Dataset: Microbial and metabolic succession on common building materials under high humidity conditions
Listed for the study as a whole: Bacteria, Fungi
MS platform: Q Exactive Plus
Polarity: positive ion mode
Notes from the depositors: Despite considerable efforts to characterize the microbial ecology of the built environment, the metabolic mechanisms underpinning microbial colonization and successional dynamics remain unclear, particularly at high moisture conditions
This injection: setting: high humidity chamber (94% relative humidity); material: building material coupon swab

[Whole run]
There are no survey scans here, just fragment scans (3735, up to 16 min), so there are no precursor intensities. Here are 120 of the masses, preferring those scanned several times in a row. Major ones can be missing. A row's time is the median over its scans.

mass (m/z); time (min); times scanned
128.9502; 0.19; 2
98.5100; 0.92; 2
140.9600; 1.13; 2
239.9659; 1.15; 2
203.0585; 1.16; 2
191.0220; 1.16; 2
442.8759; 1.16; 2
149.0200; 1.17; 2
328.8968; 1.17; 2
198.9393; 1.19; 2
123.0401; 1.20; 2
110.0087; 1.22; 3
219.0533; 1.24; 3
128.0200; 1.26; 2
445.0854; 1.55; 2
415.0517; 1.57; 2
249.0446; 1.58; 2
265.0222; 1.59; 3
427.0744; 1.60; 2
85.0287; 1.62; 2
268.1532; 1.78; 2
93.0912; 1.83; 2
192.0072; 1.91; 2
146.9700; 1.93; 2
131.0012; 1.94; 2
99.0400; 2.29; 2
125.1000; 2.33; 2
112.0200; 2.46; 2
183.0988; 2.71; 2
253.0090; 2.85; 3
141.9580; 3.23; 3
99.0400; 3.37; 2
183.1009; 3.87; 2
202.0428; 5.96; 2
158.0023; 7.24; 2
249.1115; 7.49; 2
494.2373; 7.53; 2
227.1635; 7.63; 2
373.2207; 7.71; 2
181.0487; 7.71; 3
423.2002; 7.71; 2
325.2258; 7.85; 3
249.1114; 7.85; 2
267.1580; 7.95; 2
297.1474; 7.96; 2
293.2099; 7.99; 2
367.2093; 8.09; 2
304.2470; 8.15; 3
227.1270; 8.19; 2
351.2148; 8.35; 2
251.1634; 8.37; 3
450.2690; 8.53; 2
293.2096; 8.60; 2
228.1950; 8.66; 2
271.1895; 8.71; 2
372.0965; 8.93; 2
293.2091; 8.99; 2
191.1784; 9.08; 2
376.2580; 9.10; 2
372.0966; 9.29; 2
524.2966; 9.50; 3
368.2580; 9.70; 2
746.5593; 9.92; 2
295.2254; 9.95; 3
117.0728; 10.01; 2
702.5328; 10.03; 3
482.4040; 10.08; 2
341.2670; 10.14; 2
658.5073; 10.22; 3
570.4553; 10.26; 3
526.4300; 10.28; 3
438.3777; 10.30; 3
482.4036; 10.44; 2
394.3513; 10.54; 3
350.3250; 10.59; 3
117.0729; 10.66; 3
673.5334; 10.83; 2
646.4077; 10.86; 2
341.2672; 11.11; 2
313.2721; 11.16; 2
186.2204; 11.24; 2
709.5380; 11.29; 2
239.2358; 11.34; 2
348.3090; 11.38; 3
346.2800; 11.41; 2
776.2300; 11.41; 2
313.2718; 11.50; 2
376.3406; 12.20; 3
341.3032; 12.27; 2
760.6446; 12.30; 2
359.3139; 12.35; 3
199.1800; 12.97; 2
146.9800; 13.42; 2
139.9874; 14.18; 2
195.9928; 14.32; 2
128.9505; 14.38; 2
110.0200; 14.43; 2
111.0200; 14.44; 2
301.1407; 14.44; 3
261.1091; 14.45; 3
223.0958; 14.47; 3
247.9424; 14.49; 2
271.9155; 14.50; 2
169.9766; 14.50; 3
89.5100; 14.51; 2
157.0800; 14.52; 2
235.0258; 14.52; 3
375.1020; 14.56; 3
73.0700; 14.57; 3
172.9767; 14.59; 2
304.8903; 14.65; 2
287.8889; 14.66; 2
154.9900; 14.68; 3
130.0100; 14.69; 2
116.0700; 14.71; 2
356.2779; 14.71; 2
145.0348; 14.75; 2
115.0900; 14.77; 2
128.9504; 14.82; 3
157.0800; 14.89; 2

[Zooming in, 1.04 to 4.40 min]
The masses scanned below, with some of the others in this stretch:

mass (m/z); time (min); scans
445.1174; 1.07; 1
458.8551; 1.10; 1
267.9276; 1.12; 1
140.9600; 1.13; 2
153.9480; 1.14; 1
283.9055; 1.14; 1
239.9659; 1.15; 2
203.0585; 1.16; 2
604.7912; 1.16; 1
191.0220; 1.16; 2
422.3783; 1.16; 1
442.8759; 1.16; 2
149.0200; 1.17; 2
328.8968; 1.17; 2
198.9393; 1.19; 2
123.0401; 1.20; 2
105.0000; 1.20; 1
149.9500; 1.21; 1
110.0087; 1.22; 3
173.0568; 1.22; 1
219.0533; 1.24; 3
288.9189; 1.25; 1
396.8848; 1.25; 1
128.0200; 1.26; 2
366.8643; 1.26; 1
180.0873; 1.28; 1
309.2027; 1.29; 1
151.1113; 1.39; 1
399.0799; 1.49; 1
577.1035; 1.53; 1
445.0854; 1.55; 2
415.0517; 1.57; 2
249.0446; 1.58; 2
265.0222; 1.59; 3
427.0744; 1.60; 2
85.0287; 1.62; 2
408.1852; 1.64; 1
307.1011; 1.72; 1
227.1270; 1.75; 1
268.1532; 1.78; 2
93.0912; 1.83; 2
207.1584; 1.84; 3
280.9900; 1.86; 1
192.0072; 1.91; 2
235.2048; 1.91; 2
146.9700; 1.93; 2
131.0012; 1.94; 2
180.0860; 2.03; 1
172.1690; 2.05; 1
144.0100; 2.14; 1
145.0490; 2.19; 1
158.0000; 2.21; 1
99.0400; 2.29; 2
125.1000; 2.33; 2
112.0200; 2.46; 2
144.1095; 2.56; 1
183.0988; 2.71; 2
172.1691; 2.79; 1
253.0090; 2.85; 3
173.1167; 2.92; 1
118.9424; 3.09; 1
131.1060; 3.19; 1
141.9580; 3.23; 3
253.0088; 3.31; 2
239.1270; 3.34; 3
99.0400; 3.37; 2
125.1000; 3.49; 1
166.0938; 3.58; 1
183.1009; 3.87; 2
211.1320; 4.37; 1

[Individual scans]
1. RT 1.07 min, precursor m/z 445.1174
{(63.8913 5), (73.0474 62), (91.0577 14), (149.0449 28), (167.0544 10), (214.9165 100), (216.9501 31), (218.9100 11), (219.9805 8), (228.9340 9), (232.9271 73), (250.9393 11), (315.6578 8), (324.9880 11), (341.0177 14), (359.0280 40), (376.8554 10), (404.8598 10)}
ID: Reads as siloxane background ion.

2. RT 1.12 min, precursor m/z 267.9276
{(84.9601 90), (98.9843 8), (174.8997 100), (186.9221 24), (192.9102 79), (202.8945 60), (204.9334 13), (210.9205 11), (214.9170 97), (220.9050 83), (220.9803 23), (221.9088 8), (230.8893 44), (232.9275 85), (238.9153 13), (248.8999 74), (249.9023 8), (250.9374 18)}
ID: Reads as inorganic or metal-containing ion.

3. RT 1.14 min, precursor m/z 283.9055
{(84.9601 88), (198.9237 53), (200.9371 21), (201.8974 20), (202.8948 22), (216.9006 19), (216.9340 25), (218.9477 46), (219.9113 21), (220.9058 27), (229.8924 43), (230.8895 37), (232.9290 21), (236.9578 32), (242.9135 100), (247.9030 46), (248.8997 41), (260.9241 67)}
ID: Reads as inorganic or metal-containing ion.

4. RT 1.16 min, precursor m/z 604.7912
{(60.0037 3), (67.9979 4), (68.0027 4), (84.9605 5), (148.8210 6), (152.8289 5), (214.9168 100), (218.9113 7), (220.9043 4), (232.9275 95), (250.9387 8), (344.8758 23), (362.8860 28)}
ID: Reads as inorganic or metal-containing ion.

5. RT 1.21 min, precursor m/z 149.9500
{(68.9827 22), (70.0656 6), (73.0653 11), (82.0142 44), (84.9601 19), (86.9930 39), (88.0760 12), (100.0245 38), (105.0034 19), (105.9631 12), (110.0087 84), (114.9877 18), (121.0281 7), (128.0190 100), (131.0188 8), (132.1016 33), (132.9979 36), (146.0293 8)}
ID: Formula: undetermined. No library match.

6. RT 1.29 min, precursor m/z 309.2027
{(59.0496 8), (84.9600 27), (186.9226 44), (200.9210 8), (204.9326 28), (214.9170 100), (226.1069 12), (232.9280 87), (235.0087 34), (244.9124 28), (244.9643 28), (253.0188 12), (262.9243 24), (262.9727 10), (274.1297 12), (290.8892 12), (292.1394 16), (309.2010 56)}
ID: Fragments with one fitting formula: 59.0496 C3H7O+. Formula: undetermined. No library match.

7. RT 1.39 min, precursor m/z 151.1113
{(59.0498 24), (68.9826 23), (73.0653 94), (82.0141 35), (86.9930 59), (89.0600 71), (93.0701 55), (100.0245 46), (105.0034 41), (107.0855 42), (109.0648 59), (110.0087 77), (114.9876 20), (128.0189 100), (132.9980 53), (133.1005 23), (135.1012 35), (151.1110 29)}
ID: Ion formula C10H15O+; adduct and structure open. This scan alone may not settle the call. Much of the strong signal is not assigned to this ion.

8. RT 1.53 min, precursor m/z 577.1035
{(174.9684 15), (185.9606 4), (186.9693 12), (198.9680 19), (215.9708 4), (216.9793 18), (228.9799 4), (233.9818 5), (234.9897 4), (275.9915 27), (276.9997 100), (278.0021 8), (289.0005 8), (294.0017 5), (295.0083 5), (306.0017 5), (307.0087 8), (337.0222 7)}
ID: Formula: undetermined. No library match.

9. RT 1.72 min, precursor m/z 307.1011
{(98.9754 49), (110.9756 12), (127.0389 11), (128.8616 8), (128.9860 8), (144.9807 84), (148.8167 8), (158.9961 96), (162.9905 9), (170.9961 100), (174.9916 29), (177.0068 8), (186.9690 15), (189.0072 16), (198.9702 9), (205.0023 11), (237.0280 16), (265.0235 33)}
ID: Reads as metal adduct ion.

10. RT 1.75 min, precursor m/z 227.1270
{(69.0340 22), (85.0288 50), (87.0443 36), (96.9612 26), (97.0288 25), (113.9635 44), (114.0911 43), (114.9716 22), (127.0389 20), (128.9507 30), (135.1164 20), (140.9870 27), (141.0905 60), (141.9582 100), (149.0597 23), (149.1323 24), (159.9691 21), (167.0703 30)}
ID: Likely formula C12H18O4 ([M+H]+, ion C12H19O4+).
Annotated peaks: 69.0340 C4H5O+; 85.0288 C4H5O2+; 87.0443 C4H7O2+; 97.0288 C5H5O2+; 127.0389 C6H7O3+; 135.1164 C10H15+ loss of C2H4O4; 141.0905 C8H13O2+ loss of C4H6O2; 149.0597 C9H9O2+; 149.1323 C11H17+ loss of CH2O4; 167.0703 C9H11O3+ loss of C3H8O

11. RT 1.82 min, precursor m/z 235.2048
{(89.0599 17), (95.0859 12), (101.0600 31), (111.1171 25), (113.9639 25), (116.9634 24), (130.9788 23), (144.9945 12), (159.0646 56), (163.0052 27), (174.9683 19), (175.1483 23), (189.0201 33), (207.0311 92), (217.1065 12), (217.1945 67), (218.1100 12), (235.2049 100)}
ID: Ion formula probably C16H27O+. Much of the strong signal is not assigned to this ion.

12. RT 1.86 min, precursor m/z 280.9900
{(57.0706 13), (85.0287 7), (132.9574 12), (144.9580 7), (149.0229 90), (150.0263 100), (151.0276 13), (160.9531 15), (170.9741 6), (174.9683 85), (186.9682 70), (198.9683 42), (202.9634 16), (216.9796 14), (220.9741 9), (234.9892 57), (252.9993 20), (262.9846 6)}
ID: Fragments with one fitting formula: 57.0706 C4H9+. Formula: undetermined. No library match.

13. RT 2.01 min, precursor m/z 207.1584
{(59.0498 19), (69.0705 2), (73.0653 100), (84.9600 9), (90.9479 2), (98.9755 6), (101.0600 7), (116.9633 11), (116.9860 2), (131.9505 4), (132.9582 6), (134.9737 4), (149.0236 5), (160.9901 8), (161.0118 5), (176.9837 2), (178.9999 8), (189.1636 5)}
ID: Likely formula C10H22O4 ([M+H]+, ion C10H23O4+). Likely class: Organooxygen compounds. This scan alone may not settle the call.
Annotated peaks: 59.0498 C3H7O+; 73.0653 C4H9O+; 101.0600 C5H9O2+
Structure candidates for C10H22O4 [M+H]+, most likely first: COCC(C)OCC(C)OCC(C)O: 31%; 2-[2-(2-methoxypropoxy)propoxy]propan-1-ol, COC(C)COC(C)COC(C)CO: 4%; 1-[2-(2-methoxypropoxy)propoxy]propan-2-ol, COC(C)COC(C)COCC(C)O: 3%; other: 62%

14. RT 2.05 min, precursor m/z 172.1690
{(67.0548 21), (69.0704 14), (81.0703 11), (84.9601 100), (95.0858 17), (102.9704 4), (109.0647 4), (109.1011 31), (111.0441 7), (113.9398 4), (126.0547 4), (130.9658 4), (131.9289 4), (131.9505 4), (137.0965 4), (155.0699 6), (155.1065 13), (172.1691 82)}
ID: Ion formula probably C10H22NO+.

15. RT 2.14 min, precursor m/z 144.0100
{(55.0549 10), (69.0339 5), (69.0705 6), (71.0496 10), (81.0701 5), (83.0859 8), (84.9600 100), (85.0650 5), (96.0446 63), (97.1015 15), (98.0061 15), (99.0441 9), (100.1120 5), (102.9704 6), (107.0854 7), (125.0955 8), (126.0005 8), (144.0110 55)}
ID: Likely formula C5H5NO2S ([M+H]+, ion C5H6NO2S+).

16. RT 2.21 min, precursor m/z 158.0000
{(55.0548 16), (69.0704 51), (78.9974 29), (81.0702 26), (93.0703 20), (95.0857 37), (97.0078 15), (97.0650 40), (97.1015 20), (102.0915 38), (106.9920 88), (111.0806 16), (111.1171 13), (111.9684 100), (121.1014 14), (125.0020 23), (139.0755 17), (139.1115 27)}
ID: Formula: undetermined. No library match.

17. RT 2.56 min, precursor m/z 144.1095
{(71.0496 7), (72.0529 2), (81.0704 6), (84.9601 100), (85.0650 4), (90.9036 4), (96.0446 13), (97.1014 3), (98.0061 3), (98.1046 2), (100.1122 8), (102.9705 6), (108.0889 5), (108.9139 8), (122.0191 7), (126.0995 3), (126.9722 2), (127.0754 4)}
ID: Ion formula C8H15O2+; adduct and structure open. What was isolated is the M+1 isotope of that ion.

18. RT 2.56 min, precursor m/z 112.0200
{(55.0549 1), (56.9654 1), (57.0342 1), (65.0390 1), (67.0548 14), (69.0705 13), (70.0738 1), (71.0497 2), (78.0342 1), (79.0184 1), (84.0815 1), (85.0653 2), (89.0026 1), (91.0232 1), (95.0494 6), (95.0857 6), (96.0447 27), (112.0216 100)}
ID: Formula: undetermined. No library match.

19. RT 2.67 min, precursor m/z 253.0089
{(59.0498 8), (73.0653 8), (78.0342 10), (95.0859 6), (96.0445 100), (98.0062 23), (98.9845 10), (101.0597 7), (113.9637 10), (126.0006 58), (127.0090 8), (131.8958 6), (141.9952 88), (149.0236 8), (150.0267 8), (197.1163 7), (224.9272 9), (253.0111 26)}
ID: Tentatively Dipyrithione, [O-][n+]1ccccc1SSc1cccc[n+]1[O-] (C10H8N2O2S2, [M+H]+). Likely class: Pyridines and derivatives.
Annotated peaks: 78.0342 C5H4N+; 96.0445 C5H6NO+; 98.0062 C4H4NS+; 113.9637 C3NO2S+; 126.0006 C5H4NOS+; 141.9952 C5H4NO2S+; 253.0111 C10H9N2O2S2+ (precursor)
Structure candidates for C10H8N2O2S2 [M+H]+, most likely first: Dipyrithione, [O-][n+]1ccccc1SSc1cccc[n+]1[O-]: 65%; other: 35%

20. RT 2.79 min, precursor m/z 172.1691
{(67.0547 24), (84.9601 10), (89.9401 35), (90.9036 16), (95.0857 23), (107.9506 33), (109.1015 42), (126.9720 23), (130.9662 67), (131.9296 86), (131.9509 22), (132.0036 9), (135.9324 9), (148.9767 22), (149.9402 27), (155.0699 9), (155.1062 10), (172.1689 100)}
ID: Ion formula probably C10H22NO+. Much of the strong signal is not assigned to this ion.

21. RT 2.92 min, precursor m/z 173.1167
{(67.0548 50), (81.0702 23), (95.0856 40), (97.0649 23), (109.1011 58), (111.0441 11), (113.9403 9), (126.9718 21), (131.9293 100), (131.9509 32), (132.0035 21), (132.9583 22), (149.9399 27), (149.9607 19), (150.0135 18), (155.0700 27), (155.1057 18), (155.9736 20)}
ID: Likely formula C9H16O3 ([M+H]+, ion C9H17O3+).

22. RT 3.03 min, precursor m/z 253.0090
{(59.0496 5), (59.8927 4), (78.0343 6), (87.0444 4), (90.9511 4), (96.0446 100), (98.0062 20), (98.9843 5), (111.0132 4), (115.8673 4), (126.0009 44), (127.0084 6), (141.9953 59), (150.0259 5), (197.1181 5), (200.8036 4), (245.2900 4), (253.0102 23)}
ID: Tentatively Dipyrithione, [O-][n+]1ccccc1SSc1cccc[n+]1[O-] (C10H8N2O2S2, [M+H]+). Likely class: Pyridines and derivatives.
Annotated peaks: 78.0343 C5H4N+; 96.0446 C5H6NO+; 98.0062 C4H4NS+; 126.0009 C5H4NOS+; 141.9953 C5H4NO2S+; 253.0102 C10H9N2O2S2+ (precursor)
Structure candidates for C10H8N2O2S2 [M+H]+, most likely first: Dipyrithione, [O-][n+]1ccccc1SSc1cccc[n+]1[O-]: 65%; other: 35%

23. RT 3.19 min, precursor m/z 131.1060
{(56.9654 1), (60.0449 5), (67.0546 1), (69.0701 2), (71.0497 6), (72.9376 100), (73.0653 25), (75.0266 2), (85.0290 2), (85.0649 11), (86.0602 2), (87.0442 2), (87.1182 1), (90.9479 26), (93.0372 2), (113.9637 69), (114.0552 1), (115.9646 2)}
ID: Likely formula C7H14O2 ([M+H]+, ion C7H15O2+). Much of the strong signal is not assigned to this ion.

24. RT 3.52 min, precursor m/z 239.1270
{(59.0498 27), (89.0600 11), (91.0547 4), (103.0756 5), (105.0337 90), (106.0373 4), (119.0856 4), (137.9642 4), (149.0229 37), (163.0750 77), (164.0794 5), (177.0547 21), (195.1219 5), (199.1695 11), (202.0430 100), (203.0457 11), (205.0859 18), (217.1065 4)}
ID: Likely formula C13H18O4 ([M+H]+, ion C13H19O4+). Likely class: Benzene and substituted derivatives.
Annotated peaks: 59.0498 C3H7O+; 89.0600 C4H9O2+; 91.0547 C7H7+; 103.0756 C5H11O2+; 105.0337 C7H5O+; 119.0856 C9H11+; 163.0750 C10H11O2+ loss of C3H8O2; 177.0547 C10H9O3+; 205.0859 C12H13O3+
Structure candidates for C13H18O4 [M+H]+, most likely first: 1-(2-hydroxypropoxy)propan-2-yl benzoate, CC(O)COCC(C)OC(=O)c1ccccc1: 14%; 2-(1-hydroxypropan-2-yloxy)propyl benzoate, CC(CO)OC(C)COC(=O)c1ccccc1: 5%; 1-(1-hydroxypropan-2-yloxy)propan-2-yl benzoate, CC(CO)OCC(C)OC(=O)c1ccccc1: 5%; 2-(2-hydroxypropoxy)propyl benzoate, CC(O)COC(C)COC(=O)c1ccccc1: 5%; other: 71%

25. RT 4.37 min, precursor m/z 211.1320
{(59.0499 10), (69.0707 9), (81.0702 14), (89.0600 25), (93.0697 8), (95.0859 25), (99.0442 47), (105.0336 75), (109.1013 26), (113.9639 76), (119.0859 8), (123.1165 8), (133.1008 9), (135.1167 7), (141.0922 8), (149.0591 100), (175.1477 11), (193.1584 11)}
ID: Likely formula C12H18O3 ([M+H]+, ion C12H19O3+).
Annotated peaks: 59.0499 C3H7O+; 69.0707 C5H9+; 81.0702 C6H9+; 93.0697 C7H9+; 95.0859 C7H11+; 99.0442 C5H7O2+; 105.0336 C7H5O+; 109.1013 C8H13+; 119.0859 C9H11+ loss of C3H8O3; 123.1165 C9H15+ loss of C3H4O3; 133.1008 C10H13+ loss of C2H6O3; 135.1167 C10H15+ loss of C2H4O3; 149.0591 C9H9O2+

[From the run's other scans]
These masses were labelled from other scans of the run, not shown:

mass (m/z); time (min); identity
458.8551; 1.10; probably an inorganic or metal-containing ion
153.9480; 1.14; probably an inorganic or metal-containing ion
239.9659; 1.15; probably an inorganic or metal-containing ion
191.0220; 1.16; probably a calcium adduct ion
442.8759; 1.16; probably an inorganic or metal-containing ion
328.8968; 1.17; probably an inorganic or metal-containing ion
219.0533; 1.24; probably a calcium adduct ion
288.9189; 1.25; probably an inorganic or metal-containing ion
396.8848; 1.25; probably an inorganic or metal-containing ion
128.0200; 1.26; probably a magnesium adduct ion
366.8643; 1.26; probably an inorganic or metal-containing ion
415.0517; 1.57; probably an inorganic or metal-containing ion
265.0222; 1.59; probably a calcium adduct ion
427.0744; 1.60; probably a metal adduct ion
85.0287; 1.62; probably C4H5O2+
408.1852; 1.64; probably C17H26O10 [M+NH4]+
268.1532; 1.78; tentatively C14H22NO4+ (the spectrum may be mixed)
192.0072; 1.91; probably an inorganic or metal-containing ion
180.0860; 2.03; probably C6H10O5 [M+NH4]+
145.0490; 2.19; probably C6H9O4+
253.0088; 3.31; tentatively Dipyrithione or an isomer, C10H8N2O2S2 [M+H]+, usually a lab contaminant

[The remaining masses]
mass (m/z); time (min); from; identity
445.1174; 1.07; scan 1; probably a siloxane background ion
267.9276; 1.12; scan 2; probably an inorganic or metal-containing ion
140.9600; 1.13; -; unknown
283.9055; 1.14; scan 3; probably an inorganic or metal-containing ion
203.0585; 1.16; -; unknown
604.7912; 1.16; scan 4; probably an inorganic or metal-containing ion
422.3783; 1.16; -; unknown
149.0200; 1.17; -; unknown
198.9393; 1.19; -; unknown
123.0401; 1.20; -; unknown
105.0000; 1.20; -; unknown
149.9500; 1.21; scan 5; unknown
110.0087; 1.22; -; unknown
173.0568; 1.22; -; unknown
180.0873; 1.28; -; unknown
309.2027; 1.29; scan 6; unknown
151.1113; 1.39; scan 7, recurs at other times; probably C10H15O+ (the spectrum may be mixed) (perhaps background, or a peak's tail)
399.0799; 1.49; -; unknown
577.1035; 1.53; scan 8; unknown
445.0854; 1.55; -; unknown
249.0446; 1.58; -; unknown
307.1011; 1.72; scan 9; probably a metal adduct ion
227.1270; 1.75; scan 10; probably C12H18O4 [M+H]+
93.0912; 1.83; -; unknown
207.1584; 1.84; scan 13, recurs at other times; probably C10H22O4 [M+H]+ (perhaps background, or a peak's tail)
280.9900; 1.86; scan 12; unknown
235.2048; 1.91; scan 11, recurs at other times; tentatively C16H27O+ (the spectrum may be mixed) (perhaps background, or a peak's tail)
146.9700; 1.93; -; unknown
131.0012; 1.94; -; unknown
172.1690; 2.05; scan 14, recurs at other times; tentatively C10H22NO+ (perhaps background, or a peak's tail)
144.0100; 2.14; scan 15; probably C5H5NO2S [M+H]+
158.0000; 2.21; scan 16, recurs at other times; unknown (perhaps background, or a peak's tail)
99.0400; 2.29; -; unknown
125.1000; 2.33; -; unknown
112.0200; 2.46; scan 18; unknown
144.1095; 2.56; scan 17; perhaps an isotope peak of C8H15O2+
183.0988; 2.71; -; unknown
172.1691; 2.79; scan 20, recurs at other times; tentatively C10H22NO+ (the spectrum may be mixed) (perhaps background, or a peak's tail)
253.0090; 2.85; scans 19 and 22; tentatively Dipyrithione, C10H8N2O2S2 [M+H]+, usually a lab contaminant
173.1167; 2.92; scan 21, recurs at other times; probably C9H16O3 [M+H]+ (perhaps background, or a peak's tail)
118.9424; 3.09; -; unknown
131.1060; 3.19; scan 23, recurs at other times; probably C7H14O2 [M+H]+ (the spectrum may be mixed) (perhaps background, or a peak's tail)
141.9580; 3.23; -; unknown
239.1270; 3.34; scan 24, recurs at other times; probably C13H18O4 [M+H]+ (perhaps background, or a peak's tail)
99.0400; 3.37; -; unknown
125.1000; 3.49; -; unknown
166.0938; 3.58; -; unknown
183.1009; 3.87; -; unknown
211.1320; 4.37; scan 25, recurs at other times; probably C12H18O3 [M+H]+ (perhaps background, or a peak's tail)